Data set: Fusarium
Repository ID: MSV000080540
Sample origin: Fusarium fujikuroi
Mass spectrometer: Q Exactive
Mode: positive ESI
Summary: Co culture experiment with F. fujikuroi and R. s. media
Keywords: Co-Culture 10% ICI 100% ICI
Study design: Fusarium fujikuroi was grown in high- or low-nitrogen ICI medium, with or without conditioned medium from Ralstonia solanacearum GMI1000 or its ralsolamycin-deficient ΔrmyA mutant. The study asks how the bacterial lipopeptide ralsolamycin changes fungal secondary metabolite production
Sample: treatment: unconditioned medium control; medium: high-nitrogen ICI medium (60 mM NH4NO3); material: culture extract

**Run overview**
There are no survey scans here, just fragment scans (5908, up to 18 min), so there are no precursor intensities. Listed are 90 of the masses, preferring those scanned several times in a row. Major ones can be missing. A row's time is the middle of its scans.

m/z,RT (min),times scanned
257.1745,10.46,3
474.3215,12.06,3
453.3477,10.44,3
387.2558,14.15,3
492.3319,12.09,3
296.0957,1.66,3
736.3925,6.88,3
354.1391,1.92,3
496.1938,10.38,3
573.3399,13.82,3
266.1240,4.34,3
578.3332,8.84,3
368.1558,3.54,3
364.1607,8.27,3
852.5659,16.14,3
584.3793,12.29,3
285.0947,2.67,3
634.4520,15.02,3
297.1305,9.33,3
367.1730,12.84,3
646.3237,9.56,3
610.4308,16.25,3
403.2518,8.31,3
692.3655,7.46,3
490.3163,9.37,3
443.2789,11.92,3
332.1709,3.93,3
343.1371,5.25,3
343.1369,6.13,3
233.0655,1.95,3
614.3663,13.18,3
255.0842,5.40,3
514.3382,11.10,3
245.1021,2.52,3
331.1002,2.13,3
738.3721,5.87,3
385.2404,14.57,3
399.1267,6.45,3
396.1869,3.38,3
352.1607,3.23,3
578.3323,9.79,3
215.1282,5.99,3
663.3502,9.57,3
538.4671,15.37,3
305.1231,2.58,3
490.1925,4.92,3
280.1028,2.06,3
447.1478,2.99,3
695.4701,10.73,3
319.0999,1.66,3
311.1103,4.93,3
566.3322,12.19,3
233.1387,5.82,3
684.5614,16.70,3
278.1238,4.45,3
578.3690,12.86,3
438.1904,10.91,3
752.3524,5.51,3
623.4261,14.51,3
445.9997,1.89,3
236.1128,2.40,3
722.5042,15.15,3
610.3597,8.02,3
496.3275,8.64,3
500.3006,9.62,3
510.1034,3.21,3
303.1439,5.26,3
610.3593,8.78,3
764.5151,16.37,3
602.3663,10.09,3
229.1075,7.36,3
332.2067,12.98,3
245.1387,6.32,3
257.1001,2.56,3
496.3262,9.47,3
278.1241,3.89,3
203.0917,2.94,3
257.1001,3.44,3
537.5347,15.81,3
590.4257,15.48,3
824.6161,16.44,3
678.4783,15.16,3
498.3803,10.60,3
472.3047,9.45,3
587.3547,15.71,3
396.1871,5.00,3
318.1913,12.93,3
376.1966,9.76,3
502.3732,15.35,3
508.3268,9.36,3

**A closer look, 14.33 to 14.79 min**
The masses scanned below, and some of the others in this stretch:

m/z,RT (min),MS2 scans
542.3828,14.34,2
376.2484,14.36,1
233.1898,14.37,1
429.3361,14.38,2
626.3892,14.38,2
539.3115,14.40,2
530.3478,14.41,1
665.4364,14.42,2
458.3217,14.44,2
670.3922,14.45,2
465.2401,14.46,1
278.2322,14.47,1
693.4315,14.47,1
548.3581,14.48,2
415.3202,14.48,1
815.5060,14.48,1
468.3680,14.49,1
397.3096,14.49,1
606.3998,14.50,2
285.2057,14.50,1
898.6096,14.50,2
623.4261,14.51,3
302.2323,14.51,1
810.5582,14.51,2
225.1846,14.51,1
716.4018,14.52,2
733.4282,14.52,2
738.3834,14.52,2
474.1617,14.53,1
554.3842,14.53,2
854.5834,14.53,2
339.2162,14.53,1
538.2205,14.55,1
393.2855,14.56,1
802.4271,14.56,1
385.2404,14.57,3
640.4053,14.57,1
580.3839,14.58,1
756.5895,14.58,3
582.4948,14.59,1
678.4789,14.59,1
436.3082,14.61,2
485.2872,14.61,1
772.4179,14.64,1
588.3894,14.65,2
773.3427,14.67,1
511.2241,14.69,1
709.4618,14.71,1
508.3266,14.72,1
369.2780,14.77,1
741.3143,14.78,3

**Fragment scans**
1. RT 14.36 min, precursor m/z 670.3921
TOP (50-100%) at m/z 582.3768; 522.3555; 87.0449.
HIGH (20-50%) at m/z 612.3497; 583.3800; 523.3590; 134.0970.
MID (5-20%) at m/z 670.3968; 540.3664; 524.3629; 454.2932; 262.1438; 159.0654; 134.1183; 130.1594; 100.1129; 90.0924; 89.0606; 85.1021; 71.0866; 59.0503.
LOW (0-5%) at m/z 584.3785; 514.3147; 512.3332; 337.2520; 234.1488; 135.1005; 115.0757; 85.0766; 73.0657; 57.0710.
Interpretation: Low-mass fragments fit 134.1183 C6H16NO2+, 134.0970 C9H12N+, 130.1594 C8H20N+, 100.1129 C6H14N+, 90.0924 C4H12NO+, 89.0606 C4H9O2+, 87.0449 C4H7O2+, 85.1021 C6H13+, 71.0866 C5H11+, 59.0503 C3H7O+. Candidate ion formulas, none certain: C36H57NNaO9+, score 0.10. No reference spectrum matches.

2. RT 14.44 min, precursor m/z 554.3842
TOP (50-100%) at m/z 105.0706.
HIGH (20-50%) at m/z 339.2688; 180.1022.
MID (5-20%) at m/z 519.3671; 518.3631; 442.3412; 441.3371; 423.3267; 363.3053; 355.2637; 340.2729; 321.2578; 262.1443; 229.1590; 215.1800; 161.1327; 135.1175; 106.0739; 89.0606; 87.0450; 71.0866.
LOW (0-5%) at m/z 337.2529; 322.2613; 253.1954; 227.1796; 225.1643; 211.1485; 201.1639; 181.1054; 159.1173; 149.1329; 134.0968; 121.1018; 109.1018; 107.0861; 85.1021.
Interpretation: Likely formula C34H51NO5 ([M+H]+, ion C34H52NO5+). Likely class: Steroids and steroid derivatives.
Annotated peaks:
71.0866 = C5H11+
87.0450 = C4H7O2+
105.0706 = C8H9+
107.0861 = C8H11+
109.1018 = C8H13+
121.1018 = C9H13+
134.0968 = C9H12N+
135.1175 = C10H15+
161.1327 = C12H17+
180.1022 = C10H14NO2+
211.1485 = C16H19+
215.1800 = C16H23+
225.1643 = C17H21+
227.1796 = C17H23+
229.1590 = C16H21O+
262.1443 = C15H20NO3+
321.2578 = C24H33+
337.2529 = C24H33O+
339.2688 = C24H35O+
355.2637 = C24H35O2+
363.3053 = C27H39+
423.3267 = C29H43O2+
441.3371 = C29H45O3+
518.3631 = C34H48NO3+
Possible structures for C34H51NO5 [M+H]+ (probability):
11% CC(CCC(=O)NCC(=O)OCCc1ccccc1)C1CCC2C3CCC4CC(O)CCC4(C)C3CC(O)C12C (in silico)
3% CC(CCC(=O)NCC(=O)OCCc1ccccc1)C1CCC2C3C(O)CC4CCCCC4(C)C3CC(O)C12C (in silico)
86% other

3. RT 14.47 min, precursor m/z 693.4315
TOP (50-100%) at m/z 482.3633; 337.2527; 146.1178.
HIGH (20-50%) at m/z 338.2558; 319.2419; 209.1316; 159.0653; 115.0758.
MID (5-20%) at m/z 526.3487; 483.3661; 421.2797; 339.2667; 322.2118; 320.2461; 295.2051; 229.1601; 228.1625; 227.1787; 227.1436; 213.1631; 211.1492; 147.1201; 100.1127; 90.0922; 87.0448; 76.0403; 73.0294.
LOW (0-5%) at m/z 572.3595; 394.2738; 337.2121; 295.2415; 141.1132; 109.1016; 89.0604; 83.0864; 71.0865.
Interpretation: Low-mass fragments fit 100.1127 C6H14N+, 90.0922 C4H12NO+, 87.0448 C4H7O2+, 76.0403 C2H6NO2+, 73.0294 C3H5O2+. No formula scored well. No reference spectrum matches.

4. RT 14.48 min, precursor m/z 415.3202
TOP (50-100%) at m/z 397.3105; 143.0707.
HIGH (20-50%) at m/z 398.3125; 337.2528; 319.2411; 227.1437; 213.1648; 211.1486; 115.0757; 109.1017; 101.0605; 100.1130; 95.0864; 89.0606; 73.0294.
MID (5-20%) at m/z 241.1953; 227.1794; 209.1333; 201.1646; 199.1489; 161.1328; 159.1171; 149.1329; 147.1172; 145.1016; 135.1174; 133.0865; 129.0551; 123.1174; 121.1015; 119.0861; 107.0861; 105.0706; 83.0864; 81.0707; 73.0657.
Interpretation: Likely formula C27H46O5 ([M+H-2H2O]+, ion C27H43O3+). Likely class: Steroids and steroid derivatives.
Annotated peaks:
73.0294 = C3H5O2+
73.0657 = C4H9O+
81.0707 = C6H9+
83.0864 = C6H11+
95.0864 = C7H11+
101.0605 = C5H9O2+
105.0706 = C8H9+
107.0861 = C8H11+
109.1017 = C8H13+
115.0757 = C6H11O2+
119.0861 = C9H11+
121.1015 = C9H13+
123.1174 = C9H15+
129.0551 = C6H9O3+
135.1174 = C10H15+
145.1016 = C11H13+
147.1172 = C11H15+
149.1329 = C11H17+
159.1171 = C12H15+
161.1328 = C12H17+
199.1489 = C15H19+
201.1646 = C15H21+
209.1333 = C16H17+
211.1486 = C16H19+
213.1648 = C16H21+
227.1437 = C16H19O+
227.1794 = C17H23+
241.1953 = C18H25+
337.2528 = C24H33O+
397.3105 = C27H41O2+
Possible structures for C27H46O5 [M+H-2H2O]+ (probability):
42% CCCOC(=O)CCC(C)C1CCC2C3C(O)CC4CC(O)CCC4(C)C3CC(O)C12C
8% CC(C)OC(=O)CCC(C)C1CCC2C3C(O)CC4CC(O)CCC4(C)C3CC(O)C12C
8% CC(CCC(=O)OCCCO)C1CCC2C3C(O)CC4CCCCC4(C)C3CC(O)C12C
5% COCCOC(=O)CCC(C)C1CCC2C3CCC4CC(O)CCC4(C)C3CC(O)C12C
5% CC(CCC(=O)OCCCO)C1CCC2C3CCC4CC(O)CCC4(C)C3CC(O)C12C
32% other

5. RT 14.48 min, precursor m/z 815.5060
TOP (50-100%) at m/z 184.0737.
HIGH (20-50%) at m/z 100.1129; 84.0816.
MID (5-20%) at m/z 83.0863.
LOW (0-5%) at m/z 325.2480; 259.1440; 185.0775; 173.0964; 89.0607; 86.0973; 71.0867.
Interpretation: Low-mass fragments fit 100.1129 C6H14N+, 84.0816 C5H10N+, 83.0863 C6H11+. Commonly read as 84.0816 (lysine or pipecolate immonium), though other structures fit. No formula scored well. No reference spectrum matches.

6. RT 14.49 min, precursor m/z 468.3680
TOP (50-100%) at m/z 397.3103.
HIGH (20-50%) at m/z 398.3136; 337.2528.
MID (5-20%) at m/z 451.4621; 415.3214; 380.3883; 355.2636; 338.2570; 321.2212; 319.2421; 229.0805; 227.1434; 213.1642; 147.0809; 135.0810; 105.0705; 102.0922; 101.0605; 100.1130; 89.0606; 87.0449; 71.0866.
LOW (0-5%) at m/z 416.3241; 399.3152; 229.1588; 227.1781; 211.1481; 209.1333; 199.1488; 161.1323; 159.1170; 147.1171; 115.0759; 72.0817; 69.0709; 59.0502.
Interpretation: Elutes with scan 4, and the two masses fit one molecule, C27H46O5, as [M+H-2H2O]+ there and [M+NH4]+ here. [M+NH4]+ of C27H46O5; a weak lead is CCCOC(=O)CCC(C)C1CCC2C3C(O)CC4CC(O)CCC4(C)C3CC(O)C12C or something close to it.
Annotated peaks:
59.0502 = C3H7O+
71.0866 = C5H11+
87.0449 = C4H7O2+
101.0605 = C5H9O2+
105.0705 = C8H9+
115.0759 = C6H11O2+
135.0810 = C9H11O+
147.0809 = C10H11O+
159.1170 = C12H15+
199.1488 = C15H19+
209.1333 = C16H17+
211.1481 = C16H19+
213.1642 = C16H21+
227.1434 = C16H19O+
337.2528 = C24H33O+
355.2636 = C24H35O2+
380.3883 = C25H50NO+
397.3103 = C27H41O2+
415.3214 = C27H43O3+
Possible structures for C27H46O5 [M+NH4]+ (probability):
5% CCCOC(=O)CCC(C)C1CCC2C3C(O)CC4CC(O)CCC4(C)C3CC(O)C12C
5% CC(C)OC(=O)CCC(C)C1CCC2C3C(O)CC4CC(O)CCC4(C)C3CC(O)C12C
90% other

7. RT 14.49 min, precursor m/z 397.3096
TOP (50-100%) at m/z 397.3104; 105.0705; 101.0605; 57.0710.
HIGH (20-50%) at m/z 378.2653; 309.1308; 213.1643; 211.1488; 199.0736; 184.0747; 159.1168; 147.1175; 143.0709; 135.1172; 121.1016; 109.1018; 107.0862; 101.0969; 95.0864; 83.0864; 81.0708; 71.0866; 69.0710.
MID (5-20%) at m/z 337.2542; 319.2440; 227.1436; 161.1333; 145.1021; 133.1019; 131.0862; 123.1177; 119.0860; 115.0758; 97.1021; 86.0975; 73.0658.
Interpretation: Low-mass fragments fit 161.1333 C12H17+, 159.1168 C12H15+, 147.1175 C11H15+, 145.1021 C11H13+, 135.1172 C10H15+, 133.1019 C10H13+, 131.0862 C10H11+, 123.1177 C9H15+, 121.1016 C9H13+, 119.0860 C9H11+, 109.1018 C8H13+, 107.0862 C8H11+, 105.0705 C8H9+, 101.0969 C6H13O+, 101.0605 C5H9O2+, 97.1021 C7H13+, 95.0864 C7H11+, 86.0975 C5H12N+, 83.0864 C6H11+, 81.0708 C6H9+, 73.0658 C4H9O+, 71.0866 C5H11+, 69.0710 C5H9+. No formula scored well. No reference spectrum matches.

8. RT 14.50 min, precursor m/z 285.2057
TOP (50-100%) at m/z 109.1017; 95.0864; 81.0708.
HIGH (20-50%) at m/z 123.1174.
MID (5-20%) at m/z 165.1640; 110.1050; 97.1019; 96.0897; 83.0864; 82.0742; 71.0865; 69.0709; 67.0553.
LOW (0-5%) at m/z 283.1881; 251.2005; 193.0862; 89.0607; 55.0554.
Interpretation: Likely formula C16H28O4 ([M+H]+, ion C16H29O4+).
Annotated peaks:
55.0554 = C4H7+
67.0553 = C5H7+
69.0709 = C5H9+
71.0865 = C5H11+
81.0708 = C6H9+
83.0864 = C6H11+
95.0864 = C7H11+
97.1019 = C7H13+
109.1017 = C8H13+
123.1174 = C9H15+
165.1640 = C12H21+

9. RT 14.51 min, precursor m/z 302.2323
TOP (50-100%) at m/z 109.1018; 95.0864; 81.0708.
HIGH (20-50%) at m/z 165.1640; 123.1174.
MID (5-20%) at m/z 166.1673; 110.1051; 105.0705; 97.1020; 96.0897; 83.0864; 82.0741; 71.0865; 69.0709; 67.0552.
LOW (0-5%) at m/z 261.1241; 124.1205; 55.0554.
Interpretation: Comes out with scan 8, and the two masses fit one molecule, C16H28O4, as [M+H]+ there and [M+NH4]+ here. That would make the ion C16H32NO4+.
Annotated peaks:
67.0552 = C5H7+
69.0709 = C5H9+
71.0865 = C5H11+
81.0708 = C6H9+
83.0864 = C6H11+
95.0864 = C7H11+
97.1020 = C7H13+
105.0705 = C8H9+
109.1018 = C8H13+
123.1174 = C9H15+
165.1640 = C12H21+

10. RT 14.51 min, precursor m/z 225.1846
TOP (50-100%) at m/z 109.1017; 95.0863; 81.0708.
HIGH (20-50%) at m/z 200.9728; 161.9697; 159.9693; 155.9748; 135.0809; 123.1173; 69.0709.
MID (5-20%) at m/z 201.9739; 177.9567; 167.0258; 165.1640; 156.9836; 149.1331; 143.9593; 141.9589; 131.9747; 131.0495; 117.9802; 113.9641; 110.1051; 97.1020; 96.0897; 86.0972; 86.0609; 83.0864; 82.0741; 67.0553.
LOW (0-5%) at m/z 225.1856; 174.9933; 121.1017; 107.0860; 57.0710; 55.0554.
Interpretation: Low-mass fragments fit 165.1640 C12H21+, 149.1331 C11H17+, 123.1173 C9H15+, 109.1017 C8H13+, 97.1020 C7H13+, 95.0863 C7H11+, 83.0864 C6H11+, 81.0708 C6H9+, 69.0709 C5H9+, 67.0553 C5H7+. No formula scored well. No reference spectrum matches.

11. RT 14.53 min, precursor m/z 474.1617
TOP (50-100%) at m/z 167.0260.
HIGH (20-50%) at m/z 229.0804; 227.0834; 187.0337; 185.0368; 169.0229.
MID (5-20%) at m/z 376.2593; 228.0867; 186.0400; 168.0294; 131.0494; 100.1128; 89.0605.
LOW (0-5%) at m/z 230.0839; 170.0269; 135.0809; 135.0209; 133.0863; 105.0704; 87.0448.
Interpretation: Low-mass fragments fit 100.1128 C6H14N+, 89.0605 C4H9O2+. No formula scored well. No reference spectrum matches.

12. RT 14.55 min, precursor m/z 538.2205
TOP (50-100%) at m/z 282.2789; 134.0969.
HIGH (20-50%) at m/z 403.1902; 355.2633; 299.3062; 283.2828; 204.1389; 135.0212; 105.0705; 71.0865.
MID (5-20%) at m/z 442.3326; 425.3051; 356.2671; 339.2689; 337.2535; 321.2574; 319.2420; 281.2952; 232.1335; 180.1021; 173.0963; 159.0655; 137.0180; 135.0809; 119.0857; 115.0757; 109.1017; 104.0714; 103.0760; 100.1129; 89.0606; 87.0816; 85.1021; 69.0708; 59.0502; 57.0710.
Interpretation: Low-mass fragments fit 134.0969 C9H12N+, 119.0857 C9H11+, 109.1017 C8H13+, 105.0705 C8H9+, 104.0714 C4H10NO2+, 103.0760 C5H11O2+, 100.1129 C6H14N+, 89.0606 C4H9O2+, 87.0816 C5H11O+, 85.1021 C6H13+, 71.0865 C5H11+, 69.0708 C5H9+, 59.0502 C3H7O+. No formula scored well. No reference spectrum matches.

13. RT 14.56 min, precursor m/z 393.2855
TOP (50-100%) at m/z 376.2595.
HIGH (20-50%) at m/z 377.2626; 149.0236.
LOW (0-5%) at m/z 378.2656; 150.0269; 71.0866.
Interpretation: Ion formula probably C21H37N4O3+.
Annotated peaks:
149.0236 = C8H5O3+
376.2595 = C21H34N3O3+
Possible structures for C21H33N3O3 [M+NH4]+ (probability):
25% CC(C)(C)C(=O)Nc1cc(NC(=O)C(C)(C)C)cc(NC(=O)C(C)(C)C)c1
75% other

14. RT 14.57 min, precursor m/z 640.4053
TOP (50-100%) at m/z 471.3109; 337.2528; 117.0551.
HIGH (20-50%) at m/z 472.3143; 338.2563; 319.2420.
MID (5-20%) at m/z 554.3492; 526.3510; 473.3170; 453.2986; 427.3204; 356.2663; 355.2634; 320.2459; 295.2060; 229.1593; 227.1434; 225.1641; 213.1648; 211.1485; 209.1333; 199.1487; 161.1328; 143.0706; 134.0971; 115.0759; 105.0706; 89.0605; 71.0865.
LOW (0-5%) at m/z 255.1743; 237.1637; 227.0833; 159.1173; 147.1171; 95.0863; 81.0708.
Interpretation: Low-mass fragments fit 161.1328 C12H17+, 134.0971 C9H12N+, 117.0551 C5H9O3+, 115.0759 C6H11O2+, 105.0706 C8H9+, 89.0605 C4H9O2+, 71.0865 C5H11+. No formula scored well. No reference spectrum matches.

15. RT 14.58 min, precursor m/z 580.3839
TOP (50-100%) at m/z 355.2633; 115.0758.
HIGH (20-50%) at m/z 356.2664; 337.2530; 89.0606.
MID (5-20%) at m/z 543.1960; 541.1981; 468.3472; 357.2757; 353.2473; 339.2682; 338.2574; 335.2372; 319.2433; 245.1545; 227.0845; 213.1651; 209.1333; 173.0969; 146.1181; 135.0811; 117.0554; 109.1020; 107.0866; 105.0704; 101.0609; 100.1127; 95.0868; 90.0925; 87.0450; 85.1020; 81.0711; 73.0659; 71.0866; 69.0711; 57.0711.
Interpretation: Likely formula C32H50O8 ([M+NH4]+, ion C32H54NO8+).
Annotated peaks:
69.0711 = C5H9+
71.0866 = C5H11+
73.0659 = C4H9O+
81.0711 = C6H9+
85.1020 = C6H13+
87.0450 = C4H7O2+
95.0868 = C7H11+
101.0609 = C5H9O2+
105.0704 = C8H9+
107.0866 = C8H11+
109.1020 = C8H13+
115.0758 = C6H11O2+
117.0554 = C5H9O3+
135.0811 = C9H11O+
173.0969 = C12H13O+
209.1333 = C16H17+
213.1651 = C16H21+
245.1545 = C16H21O2+
339.2682 = C24H35O+
355.2633 = C24H35O2+
468.3472 = C30H46NO3+

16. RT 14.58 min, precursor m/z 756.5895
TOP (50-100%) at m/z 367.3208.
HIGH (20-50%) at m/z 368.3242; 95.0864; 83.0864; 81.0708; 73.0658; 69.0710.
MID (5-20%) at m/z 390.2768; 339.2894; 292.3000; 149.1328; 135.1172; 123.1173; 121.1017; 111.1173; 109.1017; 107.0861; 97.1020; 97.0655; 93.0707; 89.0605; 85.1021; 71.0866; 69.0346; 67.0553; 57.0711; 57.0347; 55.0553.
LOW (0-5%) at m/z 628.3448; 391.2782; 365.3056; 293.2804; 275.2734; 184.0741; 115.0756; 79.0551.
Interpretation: Likely formula C43H82NO7P ([M+H]+, ion C43H83NO7P+).
Annotated peaks:
55.0553 = C4H7+
57.0347 = C3H5O+
57.0711 = C4H9+
67.0553 = C5H7+
69.0346 = C4H5O+
69.0710 = C5H9+
71.0866 = C5H11+
73.0658 = C4H9O+
79.0551 = C6H7+
81.0708 = C6H9+
83.0864 = C6H11+
85.1021 = C6H13+
93.0707 = C7H9+
95.0864 = C7H11+
97.0655 = C6H9O+
97.1020 = C7H13+
107.0861 = C8H11+
109.1017 = C8H13+
111.1173 = C8H15+
115.0756 = C6H11O2+
121.1017 = C9H13+
123.1173 = C9H15+
135.1172 = C10H15+
149.1328 = C11H17+
184.0741 = C5H15NO4P+
292.3000 = C20H38N+
339.2894 = C21H39O3+
365.3056 = C23H41O3+
367.3208 = C23H43O3+
390.2768 = C20H41NO4P+

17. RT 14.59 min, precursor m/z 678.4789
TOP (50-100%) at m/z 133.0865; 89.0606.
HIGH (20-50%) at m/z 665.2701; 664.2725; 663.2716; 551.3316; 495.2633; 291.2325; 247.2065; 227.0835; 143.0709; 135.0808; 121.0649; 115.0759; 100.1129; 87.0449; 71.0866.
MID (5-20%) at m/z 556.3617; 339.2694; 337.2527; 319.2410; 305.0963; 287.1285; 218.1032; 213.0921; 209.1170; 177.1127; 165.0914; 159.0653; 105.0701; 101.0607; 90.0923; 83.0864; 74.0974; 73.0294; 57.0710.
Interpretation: Ion formula C35H68NO11+; adduct and structure open.
Annotated peaks:
57.0710 = C4H9+
71.0866 = C5H11+
73.0294 = C3H5O2+
83.0864 = C6H11+
87.0449 = C4H7O2+
89.0606 = C4H9O2+
101.0607 = C5H9O2+
105.0701 = C8H9+
115.0759 = C6H11O2+
121.0649 = C8H9O+
133.0865 = C6H13O3+
135.0808 = C9H11O+
159.0653 = C7H11O4+
165.0914 = C10H13O2+
177.1127 = C8H17O4+
209.1170 = C12H17O3+
213.0921 = C14H13O2+
218.1032 = C9H16NO5+
247.2065 = C17H27O+
287.1285 = C17H19O4+
291.2325 = C19H31O2+
337.2527 = C24H33O+
339.2694 = C24H35O+

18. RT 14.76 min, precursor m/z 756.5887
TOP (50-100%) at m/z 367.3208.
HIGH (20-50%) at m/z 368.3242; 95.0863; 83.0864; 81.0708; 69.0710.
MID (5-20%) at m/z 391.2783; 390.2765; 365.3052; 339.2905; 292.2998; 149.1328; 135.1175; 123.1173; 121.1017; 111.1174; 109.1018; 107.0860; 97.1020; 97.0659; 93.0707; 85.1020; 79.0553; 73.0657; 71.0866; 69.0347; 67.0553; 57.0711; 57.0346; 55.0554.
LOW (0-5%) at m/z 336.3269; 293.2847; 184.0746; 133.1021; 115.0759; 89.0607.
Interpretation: Likely formula C43H82NO7P ([M+H]+, ion C43H83NO7P+).
Annotated peaks:
57.0346 = C3H5O+
57.0711 = C4H9+
67.0553 = C5H7+
69.0347 = C4H5O+
69.0710 = C5H9+
71.0866 = C5H11+
73.0657 = C4H9O+
79.0553 = C6H7+
81.0708 = C6H9+
83.0864 = C6H11+
85.1020 = C6H13+
93.0707 = C7H9+
95.0863 = C7H11+
97.0659 = C6H9O+
97.1020 = C7H13+
107.0860 = C8H11+
109.1018 = C8H13+
111.1174 = C8H15+
121.1017 = C9H13+
123.1173 = C9H15+
135.1175 = C10H15+
149.1328 = C11H17+
184.0746 = C5H15NO4P+
292.2998 = C20H38N+
293.2847 = C20H37O+
336.3269 = C22H42NO+
339.2905 = C21H39O3+
365.3052 = C23H41O3+
367.3208 = C23H43O3+
390.2765 = C20H41NO4P+

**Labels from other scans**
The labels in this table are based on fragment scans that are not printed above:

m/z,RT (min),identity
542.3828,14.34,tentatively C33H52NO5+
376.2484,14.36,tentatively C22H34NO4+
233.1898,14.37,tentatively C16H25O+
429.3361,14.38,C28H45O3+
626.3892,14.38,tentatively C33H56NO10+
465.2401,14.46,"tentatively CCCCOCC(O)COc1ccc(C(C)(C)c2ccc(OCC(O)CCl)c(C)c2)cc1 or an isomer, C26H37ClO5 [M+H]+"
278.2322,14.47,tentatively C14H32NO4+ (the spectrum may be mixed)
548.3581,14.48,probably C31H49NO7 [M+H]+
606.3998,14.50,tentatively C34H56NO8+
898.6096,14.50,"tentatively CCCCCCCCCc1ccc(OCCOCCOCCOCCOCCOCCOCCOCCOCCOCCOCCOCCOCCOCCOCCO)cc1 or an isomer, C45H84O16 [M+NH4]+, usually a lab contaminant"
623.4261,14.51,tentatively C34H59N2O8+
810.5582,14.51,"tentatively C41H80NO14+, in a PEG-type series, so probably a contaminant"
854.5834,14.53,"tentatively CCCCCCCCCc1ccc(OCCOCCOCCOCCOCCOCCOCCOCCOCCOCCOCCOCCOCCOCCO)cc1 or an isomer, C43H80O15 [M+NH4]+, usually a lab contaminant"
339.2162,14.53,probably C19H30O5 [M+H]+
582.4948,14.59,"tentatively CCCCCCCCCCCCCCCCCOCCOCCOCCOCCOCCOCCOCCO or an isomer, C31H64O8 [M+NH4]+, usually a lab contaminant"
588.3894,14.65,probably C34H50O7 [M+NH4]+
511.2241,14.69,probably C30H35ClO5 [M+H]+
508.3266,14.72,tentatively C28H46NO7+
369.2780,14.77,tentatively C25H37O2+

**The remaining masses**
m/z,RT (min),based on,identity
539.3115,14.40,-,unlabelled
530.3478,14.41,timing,probably [M+H-H2O]+ of the molecule that gives 548.3581 (C31H49NO7)
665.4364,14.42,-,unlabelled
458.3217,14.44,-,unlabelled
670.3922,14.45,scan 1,unlabelled
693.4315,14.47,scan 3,unlabelled
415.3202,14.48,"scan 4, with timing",probably [M+H-2H2O]+ of the molecule that gives 468.3680 (C27H46O5)
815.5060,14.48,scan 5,unlabelled
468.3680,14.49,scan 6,"tentatively CCCOC(=O)CCC(C)C1CCC2C3C(O)CC4CC(O)CCC4(C)C3CC(O)C12C or an isomer, C27H46O5 [M+NH4]+"
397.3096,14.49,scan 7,unlabelled
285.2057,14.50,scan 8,probably C16H28O4 [M+H]+
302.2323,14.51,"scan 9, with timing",probably [M+NH4]+ of the molecule that gives 285.2057 (C16H28O4)
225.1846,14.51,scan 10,unlabelled
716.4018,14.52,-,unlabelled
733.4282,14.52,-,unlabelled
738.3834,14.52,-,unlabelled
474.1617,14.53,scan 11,unlabelled
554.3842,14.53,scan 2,probably C34H51NO5 [M+H]+
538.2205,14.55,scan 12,unlabelled
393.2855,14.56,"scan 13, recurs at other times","tentatively C21H37N4O3+ (perhaps background, or a peak's tail)"
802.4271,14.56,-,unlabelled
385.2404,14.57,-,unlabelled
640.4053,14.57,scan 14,unlabelled
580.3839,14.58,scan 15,probably C32H50O8 [M+NH4]+
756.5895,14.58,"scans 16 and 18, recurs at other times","probably C43H82NO7P [M+H]+ (perhaps background, or a peak's tail)"
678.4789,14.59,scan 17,C35H68NO11+
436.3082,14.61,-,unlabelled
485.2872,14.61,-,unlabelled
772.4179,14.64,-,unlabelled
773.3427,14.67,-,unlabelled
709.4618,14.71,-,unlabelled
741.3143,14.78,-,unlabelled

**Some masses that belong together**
- At 14.48 min, 2 masses probably come from one molecule, C31H49NO7: 548.3581 [M+H]+ and 530.3478 [M+H-H2O]+.
- At 14.49 min, 2 masses probably come from one molecule, tentatively CCCOC(=O)CCC(C)C1CCC2C3C(O)CC4CC(O)CCC4(C)C3CC(O)C12C or an isomer (C27H46O5): 468.3680 [M+NH4]+ and 415.3202 [M+H-2H2O]+.
- At 14.50 min, 2 masses probably come from one molecule, C16H28O4: 285.2057 [M+H]+ and 302.2323 [M+NH4]+.